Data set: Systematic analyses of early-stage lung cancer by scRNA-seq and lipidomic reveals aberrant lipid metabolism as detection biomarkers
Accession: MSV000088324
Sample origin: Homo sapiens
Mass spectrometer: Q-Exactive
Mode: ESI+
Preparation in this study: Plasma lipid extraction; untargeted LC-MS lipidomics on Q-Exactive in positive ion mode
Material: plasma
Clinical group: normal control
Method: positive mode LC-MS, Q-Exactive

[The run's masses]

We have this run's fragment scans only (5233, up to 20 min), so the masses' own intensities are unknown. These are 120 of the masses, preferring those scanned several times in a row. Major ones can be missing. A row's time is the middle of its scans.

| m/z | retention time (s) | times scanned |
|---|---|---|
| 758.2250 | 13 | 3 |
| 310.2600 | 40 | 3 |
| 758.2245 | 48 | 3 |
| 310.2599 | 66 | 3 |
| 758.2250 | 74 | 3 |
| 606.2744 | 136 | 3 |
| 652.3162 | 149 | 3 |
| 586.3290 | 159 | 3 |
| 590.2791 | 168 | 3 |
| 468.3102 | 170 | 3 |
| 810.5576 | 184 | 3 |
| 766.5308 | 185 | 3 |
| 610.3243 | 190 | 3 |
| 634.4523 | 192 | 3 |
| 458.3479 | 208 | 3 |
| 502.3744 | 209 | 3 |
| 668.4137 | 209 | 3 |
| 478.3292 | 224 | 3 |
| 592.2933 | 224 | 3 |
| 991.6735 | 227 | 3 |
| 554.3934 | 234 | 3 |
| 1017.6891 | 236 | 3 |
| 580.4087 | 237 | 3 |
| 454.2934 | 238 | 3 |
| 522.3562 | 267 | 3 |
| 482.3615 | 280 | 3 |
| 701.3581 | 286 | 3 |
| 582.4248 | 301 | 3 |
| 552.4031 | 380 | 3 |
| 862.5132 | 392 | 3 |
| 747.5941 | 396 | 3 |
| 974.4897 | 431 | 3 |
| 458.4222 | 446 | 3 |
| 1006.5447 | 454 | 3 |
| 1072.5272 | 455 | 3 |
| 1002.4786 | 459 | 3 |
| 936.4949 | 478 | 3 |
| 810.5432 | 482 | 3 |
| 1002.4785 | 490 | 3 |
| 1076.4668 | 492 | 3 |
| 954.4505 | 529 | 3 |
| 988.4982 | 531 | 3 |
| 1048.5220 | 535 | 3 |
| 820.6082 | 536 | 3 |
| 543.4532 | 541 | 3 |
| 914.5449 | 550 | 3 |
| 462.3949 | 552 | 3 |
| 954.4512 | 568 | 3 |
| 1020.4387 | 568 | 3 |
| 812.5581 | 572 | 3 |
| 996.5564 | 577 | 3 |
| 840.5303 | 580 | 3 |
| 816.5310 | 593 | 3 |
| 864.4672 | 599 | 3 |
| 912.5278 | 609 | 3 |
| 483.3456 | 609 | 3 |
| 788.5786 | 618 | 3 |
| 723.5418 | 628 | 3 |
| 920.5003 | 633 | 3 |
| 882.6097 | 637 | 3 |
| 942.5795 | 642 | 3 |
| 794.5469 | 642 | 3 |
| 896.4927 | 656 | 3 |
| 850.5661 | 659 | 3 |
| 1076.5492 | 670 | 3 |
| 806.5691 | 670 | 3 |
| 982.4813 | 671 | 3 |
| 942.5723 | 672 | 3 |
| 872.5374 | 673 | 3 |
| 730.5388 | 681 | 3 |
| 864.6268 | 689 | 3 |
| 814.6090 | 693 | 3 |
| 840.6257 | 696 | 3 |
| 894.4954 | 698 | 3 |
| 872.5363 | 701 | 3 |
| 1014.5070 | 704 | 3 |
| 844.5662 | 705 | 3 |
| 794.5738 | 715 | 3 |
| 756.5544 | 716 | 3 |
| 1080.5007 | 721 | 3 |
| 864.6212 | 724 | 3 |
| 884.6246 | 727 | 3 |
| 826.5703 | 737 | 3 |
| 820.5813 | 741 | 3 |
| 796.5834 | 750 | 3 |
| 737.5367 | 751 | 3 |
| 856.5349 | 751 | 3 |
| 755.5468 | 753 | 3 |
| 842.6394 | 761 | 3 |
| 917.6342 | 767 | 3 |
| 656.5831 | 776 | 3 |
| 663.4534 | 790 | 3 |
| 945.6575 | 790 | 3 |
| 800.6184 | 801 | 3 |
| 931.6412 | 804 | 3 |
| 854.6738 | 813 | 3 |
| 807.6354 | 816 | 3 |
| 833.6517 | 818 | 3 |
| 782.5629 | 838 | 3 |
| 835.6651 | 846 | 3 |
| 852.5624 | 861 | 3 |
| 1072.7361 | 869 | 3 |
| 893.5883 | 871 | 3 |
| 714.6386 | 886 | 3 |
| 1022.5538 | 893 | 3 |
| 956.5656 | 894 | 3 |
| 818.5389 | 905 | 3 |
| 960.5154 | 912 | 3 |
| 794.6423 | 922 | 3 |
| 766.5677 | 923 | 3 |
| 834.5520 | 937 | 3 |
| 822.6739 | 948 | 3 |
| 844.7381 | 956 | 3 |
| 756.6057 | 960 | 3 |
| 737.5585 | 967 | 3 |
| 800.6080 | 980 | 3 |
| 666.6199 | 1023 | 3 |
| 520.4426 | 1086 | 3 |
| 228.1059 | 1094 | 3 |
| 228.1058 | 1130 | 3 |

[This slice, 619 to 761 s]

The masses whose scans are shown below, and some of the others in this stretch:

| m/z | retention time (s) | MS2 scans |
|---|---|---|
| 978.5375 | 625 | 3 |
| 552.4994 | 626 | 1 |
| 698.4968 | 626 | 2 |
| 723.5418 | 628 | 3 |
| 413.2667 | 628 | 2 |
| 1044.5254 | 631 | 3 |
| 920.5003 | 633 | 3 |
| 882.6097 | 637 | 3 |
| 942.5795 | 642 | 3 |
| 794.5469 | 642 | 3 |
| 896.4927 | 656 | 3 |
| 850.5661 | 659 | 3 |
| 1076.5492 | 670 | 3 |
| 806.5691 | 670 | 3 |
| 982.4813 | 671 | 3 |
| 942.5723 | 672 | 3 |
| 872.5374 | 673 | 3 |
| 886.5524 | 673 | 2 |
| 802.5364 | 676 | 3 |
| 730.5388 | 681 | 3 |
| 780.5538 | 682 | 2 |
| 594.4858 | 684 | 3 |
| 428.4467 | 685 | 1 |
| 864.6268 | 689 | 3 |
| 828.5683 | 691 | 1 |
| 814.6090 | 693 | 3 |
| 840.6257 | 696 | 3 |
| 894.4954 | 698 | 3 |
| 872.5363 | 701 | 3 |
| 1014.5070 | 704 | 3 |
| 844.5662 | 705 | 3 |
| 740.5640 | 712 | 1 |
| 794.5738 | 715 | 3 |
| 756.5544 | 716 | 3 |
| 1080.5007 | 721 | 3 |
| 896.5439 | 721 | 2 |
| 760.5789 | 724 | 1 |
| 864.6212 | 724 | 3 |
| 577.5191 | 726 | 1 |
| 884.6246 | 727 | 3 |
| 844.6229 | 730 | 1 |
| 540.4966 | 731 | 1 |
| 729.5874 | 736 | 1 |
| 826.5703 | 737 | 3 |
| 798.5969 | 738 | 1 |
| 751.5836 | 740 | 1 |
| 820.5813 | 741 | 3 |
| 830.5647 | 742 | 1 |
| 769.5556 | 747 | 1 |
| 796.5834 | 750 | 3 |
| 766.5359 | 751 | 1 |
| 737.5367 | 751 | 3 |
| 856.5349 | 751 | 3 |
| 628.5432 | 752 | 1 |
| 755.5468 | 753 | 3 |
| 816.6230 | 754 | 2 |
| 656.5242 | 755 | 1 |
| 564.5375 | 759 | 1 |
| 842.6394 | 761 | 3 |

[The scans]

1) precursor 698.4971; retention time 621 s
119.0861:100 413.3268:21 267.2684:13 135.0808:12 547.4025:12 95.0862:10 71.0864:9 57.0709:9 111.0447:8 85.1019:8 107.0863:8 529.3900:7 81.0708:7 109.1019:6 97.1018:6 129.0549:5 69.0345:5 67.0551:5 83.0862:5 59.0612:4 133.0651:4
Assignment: Tentatively CCCCCCCCCCCCCCCCCC(=O)OCC(O)C1OC(c2ccc(C)c(C)c2)OC2COC(c3ccc(C)c(C)c3)OC21 or a related isomer (C42H64O7, [M+NH4]+).
Peak formulas, by exact mass: 57.0709 C4H9+; 67.0551 C5H7+; 69.0345 C4H5O+; 71.0864 C5H11+; 81.0708 C6H9+; 83.0862 C6H11+; 85.1019 C6H13+; 95.0862 C7H11+; 97.1018 C7H13+; 107.0863 C8H11+; 109.1019 C8H13+; 111.0447 C6H7O2+; 119.0861 C9H11+; 129.0549 C6H9O3+; 133.0651 C9H9O+; 135.0808 C9H11O+; 267.2684 C18H35O+; 413.3268 C24H45O5+; 529.3900 C33H53O5+; 547.4025 C33H55O6+

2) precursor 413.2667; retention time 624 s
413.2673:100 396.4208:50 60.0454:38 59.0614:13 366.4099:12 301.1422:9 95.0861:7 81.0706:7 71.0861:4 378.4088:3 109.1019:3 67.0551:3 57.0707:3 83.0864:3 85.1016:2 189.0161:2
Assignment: Composition C24H38NaO4+; not identified further. This scan alone may not settle the call. Some main peaks are unassigned, so the spectrum may be mixed.

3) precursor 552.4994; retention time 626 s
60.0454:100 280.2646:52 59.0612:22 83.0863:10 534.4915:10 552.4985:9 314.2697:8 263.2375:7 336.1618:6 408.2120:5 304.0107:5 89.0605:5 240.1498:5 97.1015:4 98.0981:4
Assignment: Ion formula probably C34H66NO4+.
Peak formulas, by exact mass: 60.0454 C2H6NO+; 83.0863 C6H11+; 97.1015 C7H13+; 98.0981 C6H12N+; 263.2375 C18H31O+; 280.2646 C18H34NO+; 314.2697 C18H36NO3+; 534.4915 C34H64NO3+ (H2O lost); 552.4985 C34H66NO4+ precursor

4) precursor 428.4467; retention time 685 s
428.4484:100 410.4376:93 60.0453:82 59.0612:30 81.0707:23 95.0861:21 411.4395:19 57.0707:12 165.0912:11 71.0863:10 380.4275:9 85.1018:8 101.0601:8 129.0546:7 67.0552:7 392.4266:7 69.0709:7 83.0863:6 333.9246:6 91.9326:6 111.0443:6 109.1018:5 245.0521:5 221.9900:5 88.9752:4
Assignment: Ion formula probably C27H58NO2+.
Peak formulas, by exact mass: 57.0707 C4H9+; 60.0453 C2H6NO+; 67.0552 C5H7+; 69.0709 C5H9+; 71.0863 C5H11+; 81.0707 C6H9+; 83.0863 C6H11+; 85.1018 C6H13+; 95.0861 C7H11+; 101.0601 C5H9O2+; 109.1018 C8H13+; 380.4275 C26H54N+ (CH4O2 lost); 392.4266 C27H54N+ (2 H2O lost); 410.4376 C27H56NO+ (H2O lost); 428.4484 C27H58NO2+ precursor

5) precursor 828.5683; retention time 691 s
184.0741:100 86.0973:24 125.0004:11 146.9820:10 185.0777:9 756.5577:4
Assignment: Ion formula probably C43H84NNaO10P+. Another ion of the same compound would help confirm this.
Peak formulas, by exact mass: 86.0973 C5H12N+; 146.9820 C2H5NaO4P+

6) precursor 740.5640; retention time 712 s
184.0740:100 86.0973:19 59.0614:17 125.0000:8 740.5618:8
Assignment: [M+H]+ of PC O-34:4, C42H78NO7P (rule-based lipid annotation).
Peak formulas, by exact mass: 86.0973 C5H12N+; 125.0000 C2H6O4P+; 740.5618 C42H79NO7P+ precursor

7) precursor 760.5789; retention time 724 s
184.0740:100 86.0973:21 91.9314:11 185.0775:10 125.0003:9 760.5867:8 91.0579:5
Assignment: Likely formula C42H82NO8P ([M+H]+, ion C42H83NO8P+). Class: Glycerophospholipids.
Peak formulas, by exact mass: 86.0973 C5H12N+; 125.0003 C2H6O4P+; 760.5867 C42H83NO8P+ precursor

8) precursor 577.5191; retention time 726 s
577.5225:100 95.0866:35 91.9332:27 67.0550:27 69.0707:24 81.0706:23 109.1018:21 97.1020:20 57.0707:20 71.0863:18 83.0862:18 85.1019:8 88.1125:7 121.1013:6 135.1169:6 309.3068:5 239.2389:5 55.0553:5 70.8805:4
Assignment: Ion formula probably C37H69O4+.
Peak formulas, by exact mass: 55.0553 C4H7+; 57.0707 C4H9+; 67.0550 C5H7+; 69.0707 C5H9+; 71.0863 C5H11+; 81.0706 C6H9+; 83.0862 C6H11+; 85.1019 C6H13+; 95.0866 C7H11+; 97.1020 C7H13+; 109.1018 C8H13+; 121.1013 C9H13+; 135.1169 C10H15+; 239.2389 C16H31O+; 577.5225 C37H69O4+ precursor

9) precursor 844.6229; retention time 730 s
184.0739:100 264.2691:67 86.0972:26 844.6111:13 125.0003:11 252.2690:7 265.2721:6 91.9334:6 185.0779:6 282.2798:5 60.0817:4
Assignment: ether phosphatidylcholine; PC O-42:8; C50H86NO7P; [M+H]+.
Peak formulas, by exact mass: 60.0817 C3H10N+; 86.0972 C5H12N+; 125.0003 C2H6O4P+; 252.2690 C17H34N+; 264.2691 C18H34N+; 282.2798 C18H36NO+

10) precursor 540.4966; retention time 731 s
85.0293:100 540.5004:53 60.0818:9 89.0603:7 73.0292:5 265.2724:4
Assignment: acylcarnitine; CAR 26:0; C33H65NO4; [M+H]+.
Peak formulas, by exact mass: 60.0818 C3H10N+; 73.0292 C3H5O2+; 85.0293 C4H5O2+; 540.5004 C33H66NO4+ precursor

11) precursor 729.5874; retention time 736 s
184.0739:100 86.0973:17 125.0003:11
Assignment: Likely formula C41H81N2O6P ([M+H]+, ion C41H82N2O6P+). Class: Sphingolipids.
Peak formulas, by exact mass: 86.0973 C5H12N+

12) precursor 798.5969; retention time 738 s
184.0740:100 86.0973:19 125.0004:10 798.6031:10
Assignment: Ion formula probably C45H85NO8P+.
Peak formulas, by exact mass: 86.0973 C5H12N+; 125.0004 C2H6O4P+; 798.6031 C45H85NO8P+ precursor

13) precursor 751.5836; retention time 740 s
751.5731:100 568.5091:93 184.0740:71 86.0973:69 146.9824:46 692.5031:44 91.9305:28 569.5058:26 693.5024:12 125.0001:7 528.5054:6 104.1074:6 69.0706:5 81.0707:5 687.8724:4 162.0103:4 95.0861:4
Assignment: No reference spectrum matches. No formula scored well. Low-mass fragments fit 104.1074 C5H14NO+, 86.0973 C5H12N+, 81.0707 C6H9+, 69.0706 C5H9+.

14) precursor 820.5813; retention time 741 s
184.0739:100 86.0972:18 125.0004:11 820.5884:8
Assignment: Likely formula C47H82NO8P ([M+H]+, ion C47H83NO8P+).
Peak formulas, by exact mass: 86.0972 C5H12N+; 125.0004 C2H6O4P+; 820.5884 C47H83NO8P+ precursor

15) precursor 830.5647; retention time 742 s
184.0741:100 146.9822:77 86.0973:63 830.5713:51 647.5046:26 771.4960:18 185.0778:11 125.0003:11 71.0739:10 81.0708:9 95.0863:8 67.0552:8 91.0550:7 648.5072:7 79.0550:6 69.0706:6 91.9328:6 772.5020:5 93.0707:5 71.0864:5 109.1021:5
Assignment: Composition C46H82NNaO8P+; not identified further. Class: Glycerophospholipids.
Peak formulas, by exact mass: 67.0552 C5H7+; 69.0706 C5H9+; 71.0864 C5H11+; 79.0550 C6H7+; 81.0708 C6H9+; 86.0973 C5H12N+; 91.0550 C7H7+; 93.0707 C7H9+; 95.0863 C7H11+; 109.1021 C8H13+; 146.9822 C2H5NaO4P+; 771.4960 C43H73NaO8P+ (C3H9N lost); 830.5713 C46H82NNaO8P+ precursor

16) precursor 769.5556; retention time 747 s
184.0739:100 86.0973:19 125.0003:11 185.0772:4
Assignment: Ion formula probably C42H78N2O8P+. This scan alone may not settle the call.
Peak formulas, by exact mass: 86.0973 C5H12N+

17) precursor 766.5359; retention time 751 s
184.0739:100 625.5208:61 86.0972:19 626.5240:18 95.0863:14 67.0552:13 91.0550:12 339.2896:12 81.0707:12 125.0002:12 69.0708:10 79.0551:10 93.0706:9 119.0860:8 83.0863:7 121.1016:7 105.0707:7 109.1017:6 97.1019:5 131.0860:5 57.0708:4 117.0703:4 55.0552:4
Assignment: Composition C43H77NO8P+; not identified further. Class: Glycerophospholipids.
Peak formulas, by exact mass: 55.0552 C4H7+; 57.0708 C4H9+; 67.0552 C5H7+; 69.0708 C5H9+; 79.0551 C6H7+; 81.0707 C6H9+; 83.0863 C6H11+; 86.0972 C5H12N+; 91.0550 C7H7+; 93.0706 C7H9+; 95.0863 C7H11+; 97.1019 C7H13+; 105.0707 C8H9+; 109.1017 C8H13+; 117.0703 C9H9+; 119.0860 C9H11+; 121.1016 C9H13+; 125.0002 C2H6O4P+; 131.0860 C10H11+; 339.2896 C21H39O3+

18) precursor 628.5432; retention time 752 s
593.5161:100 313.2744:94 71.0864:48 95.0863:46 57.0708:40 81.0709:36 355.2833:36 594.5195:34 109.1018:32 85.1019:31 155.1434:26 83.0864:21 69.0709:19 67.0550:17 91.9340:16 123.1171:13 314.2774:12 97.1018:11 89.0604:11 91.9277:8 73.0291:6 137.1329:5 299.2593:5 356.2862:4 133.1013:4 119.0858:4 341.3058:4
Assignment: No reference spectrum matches. No formula scored well. Low-mass fragments fit 109.1018 C8H13+, 97.1018 C7H13+, 95.0863 C7H11+, 89.0604 C4H9O2+, 85.1019 C6H13+, 83.0864 C6H11+, 81.0709 C6H9+, 73.0291 C3H5O2+, 71.0864 C5H11+, 69.0709 C5H9+, 67.0550 C5H7+, 57.0708 C4H9+.

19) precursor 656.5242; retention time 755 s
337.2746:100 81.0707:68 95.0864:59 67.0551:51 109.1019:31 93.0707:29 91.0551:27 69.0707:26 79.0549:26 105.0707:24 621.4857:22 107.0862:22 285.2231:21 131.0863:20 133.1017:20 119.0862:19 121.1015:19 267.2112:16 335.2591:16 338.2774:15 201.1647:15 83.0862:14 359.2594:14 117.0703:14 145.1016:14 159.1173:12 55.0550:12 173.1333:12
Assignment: Level 3: DG 18:2_20:5 | C41H66O5 | [M+NH4]+.
Peak formulas, by exact mass: 55.0550 C4H7+; 67.0551 C5H7+; 69.0707 C5H9+; 79.0549 C6H7+; 81.0707 C6H9+; 83.0862 C6H11+; 91.0551 C7H7+; 93.0707 C7H9+; 95.0864 C7H11+; 105.0707 C8H9+; 107.0862 C8H11+; 109.1019 C8H13+; 117.0703 C9H9+; 119.0862 C9H11+; 121.1015 C9H13+; 131.0863 C10H11+; 133.1017 C10H13+; 145.1016 C11H13+; 159.1173 C12H15+; 173.1333 C13H17+; 201.1647 C15H21+; 267.2112 C20H27+; 285.2231 C20H29O+; 335.2591 C21H35O3+; 337.2746 C21H37O3+; 359.2594 C23H35O3+

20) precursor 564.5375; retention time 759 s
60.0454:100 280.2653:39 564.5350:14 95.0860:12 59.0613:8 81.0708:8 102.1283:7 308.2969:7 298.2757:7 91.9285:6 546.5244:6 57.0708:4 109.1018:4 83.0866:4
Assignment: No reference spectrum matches. Formula candidates: C36H70NO3+ 0.88. If right, neutral C36H69NO3, [M+H]+. Under C36H70NO3+: peaks explained: 546.5244 C36H68NO2+, 308.2969 C20H38NO+, 298.2757 C18H36NO2+, 280.2653 C18H34NO+, 109.1018 C8H13+, 102.1283 C6H16N+, 95.0860 C7H11+, 83.0866 C6H11+, 81.0708 C6H9+, 60.0454 C2H6NO+, 57.0708 C4H9+.

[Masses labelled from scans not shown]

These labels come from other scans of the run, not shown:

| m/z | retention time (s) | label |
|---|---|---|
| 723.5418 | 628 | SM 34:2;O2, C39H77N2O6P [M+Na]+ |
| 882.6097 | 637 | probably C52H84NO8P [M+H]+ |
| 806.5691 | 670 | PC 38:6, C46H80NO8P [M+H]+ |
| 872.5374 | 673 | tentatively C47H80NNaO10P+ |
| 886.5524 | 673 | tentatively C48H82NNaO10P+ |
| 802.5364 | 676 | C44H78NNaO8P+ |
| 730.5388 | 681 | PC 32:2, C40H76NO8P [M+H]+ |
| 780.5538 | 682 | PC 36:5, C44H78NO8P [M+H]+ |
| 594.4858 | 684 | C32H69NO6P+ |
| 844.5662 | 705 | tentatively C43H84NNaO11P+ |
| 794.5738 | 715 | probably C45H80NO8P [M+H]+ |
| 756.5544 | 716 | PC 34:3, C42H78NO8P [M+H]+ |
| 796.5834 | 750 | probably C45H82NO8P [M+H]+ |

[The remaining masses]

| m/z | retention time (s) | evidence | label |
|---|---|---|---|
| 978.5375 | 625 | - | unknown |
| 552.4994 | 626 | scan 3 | tentatively C34H66NO4+ |
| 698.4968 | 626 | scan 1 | tentatively CCCCCCCCCCCCCCCCCC(=O)OCC(O)C1OC(c2ccc(C)c(C)c2)OC2COC(c3ccc(C)c(C)c3)OC21 or an isomer, C42H64O7 [M+NH4]+ |
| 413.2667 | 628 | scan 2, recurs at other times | probably C24H38NaO4+ (the spectrum may be mixed) (perhaps background, or a peak's tail) |
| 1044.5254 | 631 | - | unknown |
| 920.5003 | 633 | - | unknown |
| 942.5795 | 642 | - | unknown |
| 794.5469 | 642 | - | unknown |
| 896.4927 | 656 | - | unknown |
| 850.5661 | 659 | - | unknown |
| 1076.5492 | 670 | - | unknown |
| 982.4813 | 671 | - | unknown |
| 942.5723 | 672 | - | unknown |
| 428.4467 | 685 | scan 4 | tentatively C27H58NO2+ |
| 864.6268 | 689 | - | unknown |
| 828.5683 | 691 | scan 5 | tentatively C43H84NNaO10P+ |
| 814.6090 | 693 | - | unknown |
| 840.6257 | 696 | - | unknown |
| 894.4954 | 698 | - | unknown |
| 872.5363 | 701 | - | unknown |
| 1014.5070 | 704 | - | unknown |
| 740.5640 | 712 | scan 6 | PC O-34:4, C42H78NO7P [M+H]+ |
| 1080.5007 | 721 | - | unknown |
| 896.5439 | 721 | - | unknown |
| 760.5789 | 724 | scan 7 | probably C42H82NO8P [M+H]+ |
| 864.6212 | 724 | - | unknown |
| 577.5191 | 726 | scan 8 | tentatively C37H69O4+ |
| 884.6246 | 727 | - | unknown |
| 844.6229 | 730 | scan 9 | PC O-42:8, C50H86NO7P [M+H]+ |
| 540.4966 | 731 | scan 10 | CAR 26:0, C33H65NO4 [M+H]+ |
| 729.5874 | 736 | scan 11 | probably C41H81N2O6P [M+H]+ |
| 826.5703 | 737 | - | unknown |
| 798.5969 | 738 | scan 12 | tentatively C45H85NO8P+ |
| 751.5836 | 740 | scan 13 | unknown |
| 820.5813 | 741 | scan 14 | probably C47H82NO8P [M+H]+ |
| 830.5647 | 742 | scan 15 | C46H82NNaO8P+ |
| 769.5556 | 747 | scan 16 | tentatively C42H78N2O8P+ |
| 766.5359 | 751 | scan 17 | C43H77NO8P+ |
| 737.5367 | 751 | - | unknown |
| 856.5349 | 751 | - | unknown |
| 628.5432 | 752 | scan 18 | unknown |
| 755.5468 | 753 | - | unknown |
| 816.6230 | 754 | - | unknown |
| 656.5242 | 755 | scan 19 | DG 18:2_20:5, C41H66O5 [M+NH4]+ |
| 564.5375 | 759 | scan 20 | unknown |
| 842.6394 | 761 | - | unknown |